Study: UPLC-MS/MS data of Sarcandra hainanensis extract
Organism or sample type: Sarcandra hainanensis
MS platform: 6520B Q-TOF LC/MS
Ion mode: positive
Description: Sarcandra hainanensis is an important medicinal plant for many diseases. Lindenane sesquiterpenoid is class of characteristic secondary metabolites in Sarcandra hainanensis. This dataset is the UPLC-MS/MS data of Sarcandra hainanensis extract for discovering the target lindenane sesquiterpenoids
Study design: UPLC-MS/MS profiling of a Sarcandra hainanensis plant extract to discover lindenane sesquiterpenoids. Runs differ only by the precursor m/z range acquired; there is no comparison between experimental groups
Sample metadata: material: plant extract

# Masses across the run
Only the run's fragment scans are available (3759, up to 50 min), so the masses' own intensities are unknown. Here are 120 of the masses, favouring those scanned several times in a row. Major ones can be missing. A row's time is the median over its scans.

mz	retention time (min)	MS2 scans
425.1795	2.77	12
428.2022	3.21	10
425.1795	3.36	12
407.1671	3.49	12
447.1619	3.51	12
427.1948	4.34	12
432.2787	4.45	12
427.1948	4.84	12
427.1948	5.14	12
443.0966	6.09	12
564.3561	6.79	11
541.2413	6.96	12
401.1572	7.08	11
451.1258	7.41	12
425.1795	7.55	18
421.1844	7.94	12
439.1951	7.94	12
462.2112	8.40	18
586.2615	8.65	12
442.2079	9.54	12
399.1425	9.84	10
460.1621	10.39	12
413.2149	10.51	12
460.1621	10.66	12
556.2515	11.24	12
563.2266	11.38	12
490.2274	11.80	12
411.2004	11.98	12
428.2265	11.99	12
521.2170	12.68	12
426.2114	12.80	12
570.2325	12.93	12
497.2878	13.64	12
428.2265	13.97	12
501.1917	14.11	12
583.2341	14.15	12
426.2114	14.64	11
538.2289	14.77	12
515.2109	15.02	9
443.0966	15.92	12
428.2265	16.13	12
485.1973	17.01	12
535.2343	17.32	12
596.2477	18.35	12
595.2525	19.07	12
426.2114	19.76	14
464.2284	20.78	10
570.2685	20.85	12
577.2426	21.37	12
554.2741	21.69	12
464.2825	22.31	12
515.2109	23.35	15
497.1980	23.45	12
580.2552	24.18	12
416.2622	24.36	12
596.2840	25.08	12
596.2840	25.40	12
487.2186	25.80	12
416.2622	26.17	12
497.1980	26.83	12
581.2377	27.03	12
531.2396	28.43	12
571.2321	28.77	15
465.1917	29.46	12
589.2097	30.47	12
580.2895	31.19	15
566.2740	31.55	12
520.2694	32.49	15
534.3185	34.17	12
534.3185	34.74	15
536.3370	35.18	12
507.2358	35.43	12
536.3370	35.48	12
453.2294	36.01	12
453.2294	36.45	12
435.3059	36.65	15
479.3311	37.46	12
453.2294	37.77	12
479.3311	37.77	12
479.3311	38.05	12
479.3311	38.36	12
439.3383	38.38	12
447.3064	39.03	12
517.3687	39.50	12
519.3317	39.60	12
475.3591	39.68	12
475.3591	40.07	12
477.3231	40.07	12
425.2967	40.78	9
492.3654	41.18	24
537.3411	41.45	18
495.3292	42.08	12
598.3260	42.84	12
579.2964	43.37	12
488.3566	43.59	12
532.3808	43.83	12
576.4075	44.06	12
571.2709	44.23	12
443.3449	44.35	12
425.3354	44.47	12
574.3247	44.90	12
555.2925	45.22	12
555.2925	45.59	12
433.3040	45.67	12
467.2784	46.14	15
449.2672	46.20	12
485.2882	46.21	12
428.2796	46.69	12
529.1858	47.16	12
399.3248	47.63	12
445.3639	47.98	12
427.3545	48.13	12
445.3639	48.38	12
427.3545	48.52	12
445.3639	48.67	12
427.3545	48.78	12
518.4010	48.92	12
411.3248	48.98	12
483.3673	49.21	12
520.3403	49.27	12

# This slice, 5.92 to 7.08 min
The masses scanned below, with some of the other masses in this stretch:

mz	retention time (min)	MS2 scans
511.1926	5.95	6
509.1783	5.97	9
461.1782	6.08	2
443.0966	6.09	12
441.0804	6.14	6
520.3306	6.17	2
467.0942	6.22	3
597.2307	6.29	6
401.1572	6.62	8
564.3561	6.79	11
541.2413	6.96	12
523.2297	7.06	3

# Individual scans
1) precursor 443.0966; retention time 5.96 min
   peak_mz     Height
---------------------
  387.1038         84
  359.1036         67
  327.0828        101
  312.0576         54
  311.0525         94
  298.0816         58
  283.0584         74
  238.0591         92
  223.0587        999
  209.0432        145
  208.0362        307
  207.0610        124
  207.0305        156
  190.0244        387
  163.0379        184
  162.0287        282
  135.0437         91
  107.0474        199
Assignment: Ion formula probably C22H19O10+. (p = 0.56).
Assigned peaks:
  107.0474 C7H7O+
  135.0437 C8H7O2+
  163.0379 C9H7O3+
  190.0244 C10H6O4+•
  208.0362 C10H8O5+•
  209.0432 C10H9O5+
  223.0587 C11H11O5+
  283.0584 C16H11O5+ (C6H8O5 lost)
  311.0525 C17H11O6+ (C5H8O4 lost)
  327.0828 C18H15O6+ (C4H4O4 lost)
  387.1038 C20H19O8+ (C2O2 lost)

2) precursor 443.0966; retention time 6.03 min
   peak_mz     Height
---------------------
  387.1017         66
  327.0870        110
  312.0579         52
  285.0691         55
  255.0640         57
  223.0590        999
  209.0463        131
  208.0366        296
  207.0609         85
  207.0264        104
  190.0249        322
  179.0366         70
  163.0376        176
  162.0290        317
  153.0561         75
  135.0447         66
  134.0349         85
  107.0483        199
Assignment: Ion formula probably C22H19O10+. (p = 0.56).
Assigned peaks:
  107.0483 C7H7O+
  163.0376 C9H7O3+
  190.0249 C10H6O4+•
  207.0264 C10H7O5+
  208.0366 C10H8O5+•
  223.0590 C11H11O5+
  255.0640 C15H11O4+ (C7H8O6 lost)
  327.0870 C18H15O6+ (C4H4O4 lost)

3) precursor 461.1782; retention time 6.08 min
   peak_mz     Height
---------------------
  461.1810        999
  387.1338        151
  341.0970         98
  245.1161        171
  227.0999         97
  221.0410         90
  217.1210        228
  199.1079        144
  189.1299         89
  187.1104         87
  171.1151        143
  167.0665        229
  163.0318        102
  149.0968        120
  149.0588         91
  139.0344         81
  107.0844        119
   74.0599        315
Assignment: Fragments with one fitting formula: 74.0599 C3H8NO+.

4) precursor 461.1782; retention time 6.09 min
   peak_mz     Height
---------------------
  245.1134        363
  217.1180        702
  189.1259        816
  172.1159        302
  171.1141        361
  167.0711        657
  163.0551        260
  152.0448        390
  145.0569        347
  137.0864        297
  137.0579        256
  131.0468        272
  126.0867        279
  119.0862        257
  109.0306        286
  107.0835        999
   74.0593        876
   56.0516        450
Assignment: Fragments with one fitting formula: 119.0862 C9H11+, 74.0593 C3H8NO+.

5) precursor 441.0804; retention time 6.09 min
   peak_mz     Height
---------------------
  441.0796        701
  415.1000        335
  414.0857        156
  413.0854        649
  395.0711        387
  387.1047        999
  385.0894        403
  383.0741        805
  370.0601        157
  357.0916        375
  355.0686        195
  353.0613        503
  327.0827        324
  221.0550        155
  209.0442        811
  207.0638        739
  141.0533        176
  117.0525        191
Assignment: Ion formula probably C22H17O10+. (p = 0.81).
Assigned peaks:
  141.0533 C7H9O3+
  207.0638 C11H11O4+
  209.0442 C10H9O5+
  327.0827 C18H15O6+ (C4H2O4 lost)
  353.0613 C19H13O7+ (C3H4O3 lost)
  383.0741 C20H15O8+ (C2H2O2 lost)
  385.0894 C20H17O8+ (C2O2 lost)
  395.0711 C21H15O8+ (CH2O2 lost)
  413.0854 C21H17O9+ (CO lost)
  441.0796 precursor
Ranked candidates for C22H16O10 [M+H]+:
  COc1cc2c(c3c1OCO3)OC(=O)C1C3C(=O)Oc4c(cc(OC)c5c4OCO5)C3C21, p=13%
  not listed, p=87%

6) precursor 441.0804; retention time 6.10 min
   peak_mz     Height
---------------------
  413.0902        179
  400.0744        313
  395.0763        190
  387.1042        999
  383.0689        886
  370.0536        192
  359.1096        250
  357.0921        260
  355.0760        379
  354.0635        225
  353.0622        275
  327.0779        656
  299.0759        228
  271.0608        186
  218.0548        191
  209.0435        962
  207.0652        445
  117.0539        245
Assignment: Ion formula probably C22H17O10+.

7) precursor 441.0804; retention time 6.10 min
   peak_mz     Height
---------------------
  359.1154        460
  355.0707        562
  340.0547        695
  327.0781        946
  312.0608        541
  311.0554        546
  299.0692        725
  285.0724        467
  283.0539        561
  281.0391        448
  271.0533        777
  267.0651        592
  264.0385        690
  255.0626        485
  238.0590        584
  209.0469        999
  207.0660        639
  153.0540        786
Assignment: Ion formula probably C22H17O10+. A better scan would help confirm this.

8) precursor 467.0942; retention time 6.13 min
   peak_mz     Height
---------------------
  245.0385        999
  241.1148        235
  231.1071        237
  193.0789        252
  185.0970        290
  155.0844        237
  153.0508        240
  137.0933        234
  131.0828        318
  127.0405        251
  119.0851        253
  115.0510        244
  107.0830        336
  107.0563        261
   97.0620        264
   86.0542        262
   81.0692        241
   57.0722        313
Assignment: Fragments with one fitting formula: 155.0844 C12H11+, 119.0851 C9H11+, 81.0692 C6H9+.

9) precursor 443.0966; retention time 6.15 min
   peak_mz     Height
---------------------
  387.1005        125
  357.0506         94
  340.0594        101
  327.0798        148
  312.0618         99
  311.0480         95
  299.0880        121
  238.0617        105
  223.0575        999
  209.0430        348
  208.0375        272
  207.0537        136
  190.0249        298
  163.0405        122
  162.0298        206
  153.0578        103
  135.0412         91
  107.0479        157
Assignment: Ion formula probably C22H19O10+. (p = 0.56).
Assigned peaks:
  107.0479 C7H7O+
  162.0298 C9H6O3+•
  190.0249 C10H6O4+•
  209.0430 C10H9O5+
  223.0575 C11H11O5+
  238.0617 C15H10O3+•
  299.0880 C17H15O5+ (C5H4O5 lost)

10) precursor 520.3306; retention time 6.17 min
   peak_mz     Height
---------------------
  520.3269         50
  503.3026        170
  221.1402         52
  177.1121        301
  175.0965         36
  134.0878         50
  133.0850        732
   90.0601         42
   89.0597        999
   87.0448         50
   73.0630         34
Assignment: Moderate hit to undecaethylene glycol, OCCOCCOCCOCCOCCOCCOCCOCCOCCOCCOCCO; C22H46O12 as [M+NH4]+. The formula is firmer than the structure.
Assigned peaks:
  87.0448 C4H7O2+
  89.0597 C4H9O2+
  133.0850 C6H13O3+
  175.0965 C8H15O4+
  177.1121 C8H17O4+
  503.3026 C22H47O12+ (NH3 lost)
  520.3269 precursor

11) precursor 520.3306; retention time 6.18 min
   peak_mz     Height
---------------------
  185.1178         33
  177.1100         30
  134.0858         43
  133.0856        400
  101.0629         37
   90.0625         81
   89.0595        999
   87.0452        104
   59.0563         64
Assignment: Fragments with one fitting formula: 89.0595 C4H9O2+. Possible markers: 89.0595 (polyethylene glycol unit). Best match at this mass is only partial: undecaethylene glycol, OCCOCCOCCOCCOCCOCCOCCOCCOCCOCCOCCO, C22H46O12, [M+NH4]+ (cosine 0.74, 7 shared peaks).

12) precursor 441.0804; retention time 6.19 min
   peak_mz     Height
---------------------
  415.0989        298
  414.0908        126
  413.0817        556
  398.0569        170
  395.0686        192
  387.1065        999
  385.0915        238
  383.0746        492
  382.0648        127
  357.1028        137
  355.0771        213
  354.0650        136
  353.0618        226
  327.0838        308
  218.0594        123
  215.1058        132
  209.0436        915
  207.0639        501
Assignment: Ion formula probably C22H17O10+. A better scan would help confirm this. (p = 0.76).
Assigned peaks:
  207.0639 C11H11O4+
  209.0436 C10H9O5+
  327.0838 C18H15O6+ (C4H2O4 lost)
  353.0618 C19H13O7+ (C3H4O3 lost)
  355.0771 C19H15O7+ (C3H2O3 lost)
  382.0648 C20H14O8+•
  383.0746 C20H15O8+ (C2H2O2 lost)
  385.0915 C20H17O8+ (C2O2 lost)
  413.0817 C21H17O9+ (CO lost)

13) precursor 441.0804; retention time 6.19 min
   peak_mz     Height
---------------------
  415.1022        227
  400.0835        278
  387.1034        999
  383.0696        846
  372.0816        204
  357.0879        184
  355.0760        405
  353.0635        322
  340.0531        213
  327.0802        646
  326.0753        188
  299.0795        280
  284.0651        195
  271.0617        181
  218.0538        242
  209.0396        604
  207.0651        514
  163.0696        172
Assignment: Ion formula probably C22H17O10+. A better scan would help confirm this. Much of the strong signal is not assigned to this ion.

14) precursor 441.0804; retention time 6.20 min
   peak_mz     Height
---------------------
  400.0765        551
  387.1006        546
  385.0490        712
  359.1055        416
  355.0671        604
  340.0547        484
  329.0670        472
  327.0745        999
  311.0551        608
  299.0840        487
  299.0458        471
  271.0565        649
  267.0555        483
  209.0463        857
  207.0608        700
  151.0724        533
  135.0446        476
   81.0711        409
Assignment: Ion formula probably C22H17O10+. A better scan would help confirm this.

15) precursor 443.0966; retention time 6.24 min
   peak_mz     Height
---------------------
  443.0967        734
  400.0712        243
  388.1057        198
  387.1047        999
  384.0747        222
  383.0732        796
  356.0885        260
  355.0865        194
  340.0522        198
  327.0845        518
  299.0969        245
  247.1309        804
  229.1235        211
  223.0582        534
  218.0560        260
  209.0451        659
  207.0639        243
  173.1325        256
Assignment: Precursor loses C2H4O2 to 383.0732. Fragments with one fitting formula: 173.1325 C13H17+.

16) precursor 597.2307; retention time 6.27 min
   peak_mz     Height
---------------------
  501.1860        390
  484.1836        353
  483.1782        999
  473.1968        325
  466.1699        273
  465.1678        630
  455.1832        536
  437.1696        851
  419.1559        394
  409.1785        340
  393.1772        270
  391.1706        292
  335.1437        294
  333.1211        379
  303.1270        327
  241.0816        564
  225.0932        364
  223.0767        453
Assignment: Ion formula probably C32H37O11+. (p = 0.79).
Assigned peaks:
  303.1270 C10H23O10+
  391.1706 C21H27O7+
  419.1559 C18H27O11+ (C14H10 lost)
  437.1696 C29H25O4+
  455.1832 C29H27O5+
  465.1678 C30H25O5+
  483.1782 C30H27O6+
  501.1860 C30H29O7+

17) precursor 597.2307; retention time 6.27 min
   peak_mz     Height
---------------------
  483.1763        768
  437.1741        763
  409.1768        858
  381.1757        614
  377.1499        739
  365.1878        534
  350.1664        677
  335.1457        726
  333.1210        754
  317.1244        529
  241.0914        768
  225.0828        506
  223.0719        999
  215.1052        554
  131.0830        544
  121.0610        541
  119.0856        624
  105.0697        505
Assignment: Ion formula probably C32H37O11+. A better scan would help confirm this.

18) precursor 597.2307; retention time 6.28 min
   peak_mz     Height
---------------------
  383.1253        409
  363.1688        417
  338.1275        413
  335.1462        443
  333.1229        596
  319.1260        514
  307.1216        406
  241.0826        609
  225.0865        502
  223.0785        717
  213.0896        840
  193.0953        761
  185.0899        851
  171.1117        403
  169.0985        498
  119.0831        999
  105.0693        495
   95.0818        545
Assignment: Ion formula probably C32H37O11+. A better scan would help confirm this. Much of the strong signal is not assigned to this ion.

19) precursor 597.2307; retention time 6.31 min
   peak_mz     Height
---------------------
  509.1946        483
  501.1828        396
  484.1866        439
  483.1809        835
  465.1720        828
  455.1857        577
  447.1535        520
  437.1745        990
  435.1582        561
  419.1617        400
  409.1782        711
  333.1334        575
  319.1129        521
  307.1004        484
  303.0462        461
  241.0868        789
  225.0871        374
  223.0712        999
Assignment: Ion formula probably C32H37O11+. A better scan would help confirm this. (p = 0.77).
Assigned peaks:
  303.0462 C15H11O7+
  307.1004 C12H19O9+
  333.1334 C18H21O6+
  419.1617 C29H23O3+
  435.1582 C29H23O4+
  437.1745 C29H25O4+
  447.1535 C30H23O4+
  465.1720 C23H29O10+ (C9H8O lost)
  484.1866 C30H28O6+•

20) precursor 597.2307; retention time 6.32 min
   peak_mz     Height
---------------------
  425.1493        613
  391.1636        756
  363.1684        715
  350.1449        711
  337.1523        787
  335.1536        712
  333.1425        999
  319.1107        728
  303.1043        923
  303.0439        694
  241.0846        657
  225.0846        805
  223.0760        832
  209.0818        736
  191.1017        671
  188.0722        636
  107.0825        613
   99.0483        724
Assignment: Ion formula probably C32H37O11+. A better scan would help confirm this.

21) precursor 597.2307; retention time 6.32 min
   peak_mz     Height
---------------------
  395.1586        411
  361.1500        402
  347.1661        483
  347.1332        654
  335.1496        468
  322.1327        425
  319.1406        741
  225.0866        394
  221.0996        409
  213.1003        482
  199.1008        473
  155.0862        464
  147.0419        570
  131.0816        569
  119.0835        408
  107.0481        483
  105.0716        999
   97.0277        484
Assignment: Ion formula probably C32H37O11+. A better scan would help confirm this.

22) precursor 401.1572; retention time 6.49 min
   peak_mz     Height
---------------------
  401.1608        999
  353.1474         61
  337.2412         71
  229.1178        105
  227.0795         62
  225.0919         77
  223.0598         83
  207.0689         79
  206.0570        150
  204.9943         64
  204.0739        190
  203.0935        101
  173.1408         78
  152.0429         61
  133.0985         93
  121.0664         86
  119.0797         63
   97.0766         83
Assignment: Fragments with one fitting formula: 119.0797 C4H11N2O2+, 97.0766 C5H9N2+.

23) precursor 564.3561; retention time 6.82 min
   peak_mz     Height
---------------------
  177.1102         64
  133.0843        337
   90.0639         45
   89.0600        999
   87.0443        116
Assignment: Tentative: dodecaethylene glycol (C24H50O13, [M+NH4]+), C(COCCOCCOCCOCCO)OCCOCCOCCOCCOCCOCCOCCO, or a close isomer.
Assigned peaks:
  87.0443 C4H7O2+
  89.0600 C4H9O2+
  133.0843 C6H13O3+
  177.1102 C8H17O4+

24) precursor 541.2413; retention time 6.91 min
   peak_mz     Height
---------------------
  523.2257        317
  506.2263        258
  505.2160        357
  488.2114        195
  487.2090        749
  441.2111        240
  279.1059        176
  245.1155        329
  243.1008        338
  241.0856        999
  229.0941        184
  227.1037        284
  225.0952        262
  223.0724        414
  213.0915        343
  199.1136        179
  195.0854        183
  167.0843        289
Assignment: Ion formula probably C30H37O9+. (p = 0.58).
Assigned peaks:
  167.0843 C13H11+
  195.0854 C7H15O6+
  213.0915 C14H13O2+
  225.0952 C8H17O7+
  241.0856 C15H13O3+
  243.1008 C15H15O3+
  245.1155 C15H17O3+
  279.1059 C11H19O8+
  441.2111 C22H33O9+ (C8H4 lost)
  487.2090 C30H31O6+ (3 H2O lost)
  505.2160 C30H33O7+ (2 H2O lost)
  506.2263 C30H34O7+•

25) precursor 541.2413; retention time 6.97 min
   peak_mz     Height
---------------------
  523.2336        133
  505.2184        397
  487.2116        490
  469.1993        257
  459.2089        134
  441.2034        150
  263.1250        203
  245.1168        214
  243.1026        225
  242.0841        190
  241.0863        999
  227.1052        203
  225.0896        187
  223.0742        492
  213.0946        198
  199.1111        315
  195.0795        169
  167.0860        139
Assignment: Ion formula probably C30H37O9+. A better scan would help confirm this. (p = 0.76).
Assigned peaks:
  167.0860 C13H11+
  195.0795 C14H11O+
  199.1111 C14H15O+
  213.0946 C7H17O7+
  223.0742 C15H11O2+
  225.0896 C15H13O2+
  227.1052 C15H15O2+
  241.0863 C15H13O3+
  245.1168 C15H17O3+
  263.1250 C15H19O4+
  441.2034 C29H29O4+
  469.1993 C30H29O5+
  487.2116 C30H31O6+ (3 H2O lost)
  505.2184 C30H33O7+ (2 H2O lost)
  523.2336 C30H35O8+ (H2O lost)

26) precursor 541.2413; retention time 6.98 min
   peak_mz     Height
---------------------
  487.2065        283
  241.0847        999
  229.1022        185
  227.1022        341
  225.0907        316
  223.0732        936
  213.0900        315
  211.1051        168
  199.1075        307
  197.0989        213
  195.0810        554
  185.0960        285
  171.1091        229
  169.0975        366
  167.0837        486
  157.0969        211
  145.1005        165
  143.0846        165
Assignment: Ion formula probably C30H37O9+. (p = 0.78).
Assigned peaks:
  143.0846 C11H11+
  145.1005 C11H13+
  167.0837 C13H11+
  185.0960 C13H13O+
  195.0810 C14H11O+
  213.0900 C14H13O2+
  223.0732 C15H11O2+
  225.0907 C15H13O2+
  241.0847 C15H13O3+
  487.2065 C30H31O6+ (3 H2O lost)

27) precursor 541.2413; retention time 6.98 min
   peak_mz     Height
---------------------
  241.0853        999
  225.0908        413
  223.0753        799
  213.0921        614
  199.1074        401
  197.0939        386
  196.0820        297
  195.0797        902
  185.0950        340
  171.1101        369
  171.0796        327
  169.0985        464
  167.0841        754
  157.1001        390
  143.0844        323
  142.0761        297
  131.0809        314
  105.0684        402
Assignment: Ion formula probably C30H37O9+. A better scan would help confirm this. (p = 0.82).
Assigned peaks:
  105.0684 C8H9+
  142.0761 C11H10+•
  143.0844 C11H11+
  157.1001 C12H13+
  167.0841 C13H11+
  171.0796 C12H11O+
  185.0950 C13H13O+
  195.0797 C14H11O+
  197.0939 C14H13O+
  223.0753 C15H11O2+
  225.0908 C15H13O2+
  241.0853 C15H13O3+

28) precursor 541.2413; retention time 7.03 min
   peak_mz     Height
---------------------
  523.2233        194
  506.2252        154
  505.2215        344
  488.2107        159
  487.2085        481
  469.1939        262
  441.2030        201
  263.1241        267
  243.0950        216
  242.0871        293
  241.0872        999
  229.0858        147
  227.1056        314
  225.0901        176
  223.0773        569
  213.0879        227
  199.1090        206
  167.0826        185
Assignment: Ion formula probably C30H37O9+. A better scan would help confirm this.

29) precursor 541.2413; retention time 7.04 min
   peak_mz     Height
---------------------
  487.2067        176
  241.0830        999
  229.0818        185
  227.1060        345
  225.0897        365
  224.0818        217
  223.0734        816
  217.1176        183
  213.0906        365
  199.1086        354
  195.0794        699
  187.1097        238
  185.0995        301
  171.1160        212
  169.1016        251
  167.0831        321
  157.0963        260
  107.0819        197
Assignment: Ion formula probably C30H37O9+. A better scan would help confirm this. (p = 0.81).
Assigned peaks:
  169.1016 C13H13+
  171.1160 C13H15+
  187.1097 C13H15O+
  195.0794 C14H11O+
  213.0906 C14H13O2+
  223.0734 C15H11O2+
  224.0818 C15H12O2+•
  225.0897 C15H13O2+
  227.1060 C15H15O2+
  241.0830 C15H13O3+
  487.2067 C30H31O6+ (3 H2O lost)

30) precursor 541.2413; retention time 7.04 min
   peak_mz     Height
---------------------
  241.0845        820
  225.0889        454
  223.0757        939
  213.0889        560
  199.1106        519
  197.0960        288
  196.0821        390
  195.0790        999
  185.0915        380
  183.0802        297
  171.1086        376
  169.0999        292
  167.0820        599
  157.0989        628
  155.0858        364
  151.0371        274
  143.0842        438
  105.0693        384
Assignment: Ion formula probably C30H37O9+. (p = 0.54).
Assigned peaks:
  105.0693 C8H9+
  143.0842 C11H11+
  151.0371 C8H7O3+
  155.0858 C12H11+
  169.0999 C13H13+
  183.0802 C13H11O+
  195.0790 C14H11O+
  197.0960 C14H13O+
  199.1106 C14H15O+
  213.0889 C14H13O2+
  223.0757 C15H11O2+
  225.0889 C15H13O2+
  241.0845 C15H13O3+

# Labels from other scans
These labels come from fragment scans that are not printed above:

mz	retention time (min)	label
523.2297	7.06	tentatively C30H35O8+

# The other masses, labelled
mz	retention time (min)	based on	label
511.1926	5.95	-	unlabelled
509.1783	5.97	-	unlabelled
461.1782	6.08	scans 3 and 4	unlabelled
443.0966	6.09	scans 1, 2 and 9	tentatively C22H19O10+
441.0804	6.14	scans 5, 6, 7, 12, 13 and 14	tentatively C22H17O10+
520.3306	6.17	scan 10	tentatively undecaethylene glycol or an isomer, C22H46O12 [M+NH4]+, usually a lab contaminant
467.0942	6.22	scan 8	unlabelled
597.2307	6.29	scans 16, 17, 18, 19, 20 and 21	tentatively C32H37O11+
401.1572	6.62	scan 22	unlabelled
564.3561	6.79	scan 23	tentatively dodecaethylene glycol or an isomer, C24H50O13 [M+NH4]+, usually a lab contaminant
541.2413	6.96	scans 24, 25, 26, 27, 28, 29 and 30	tentatively C30H37O9+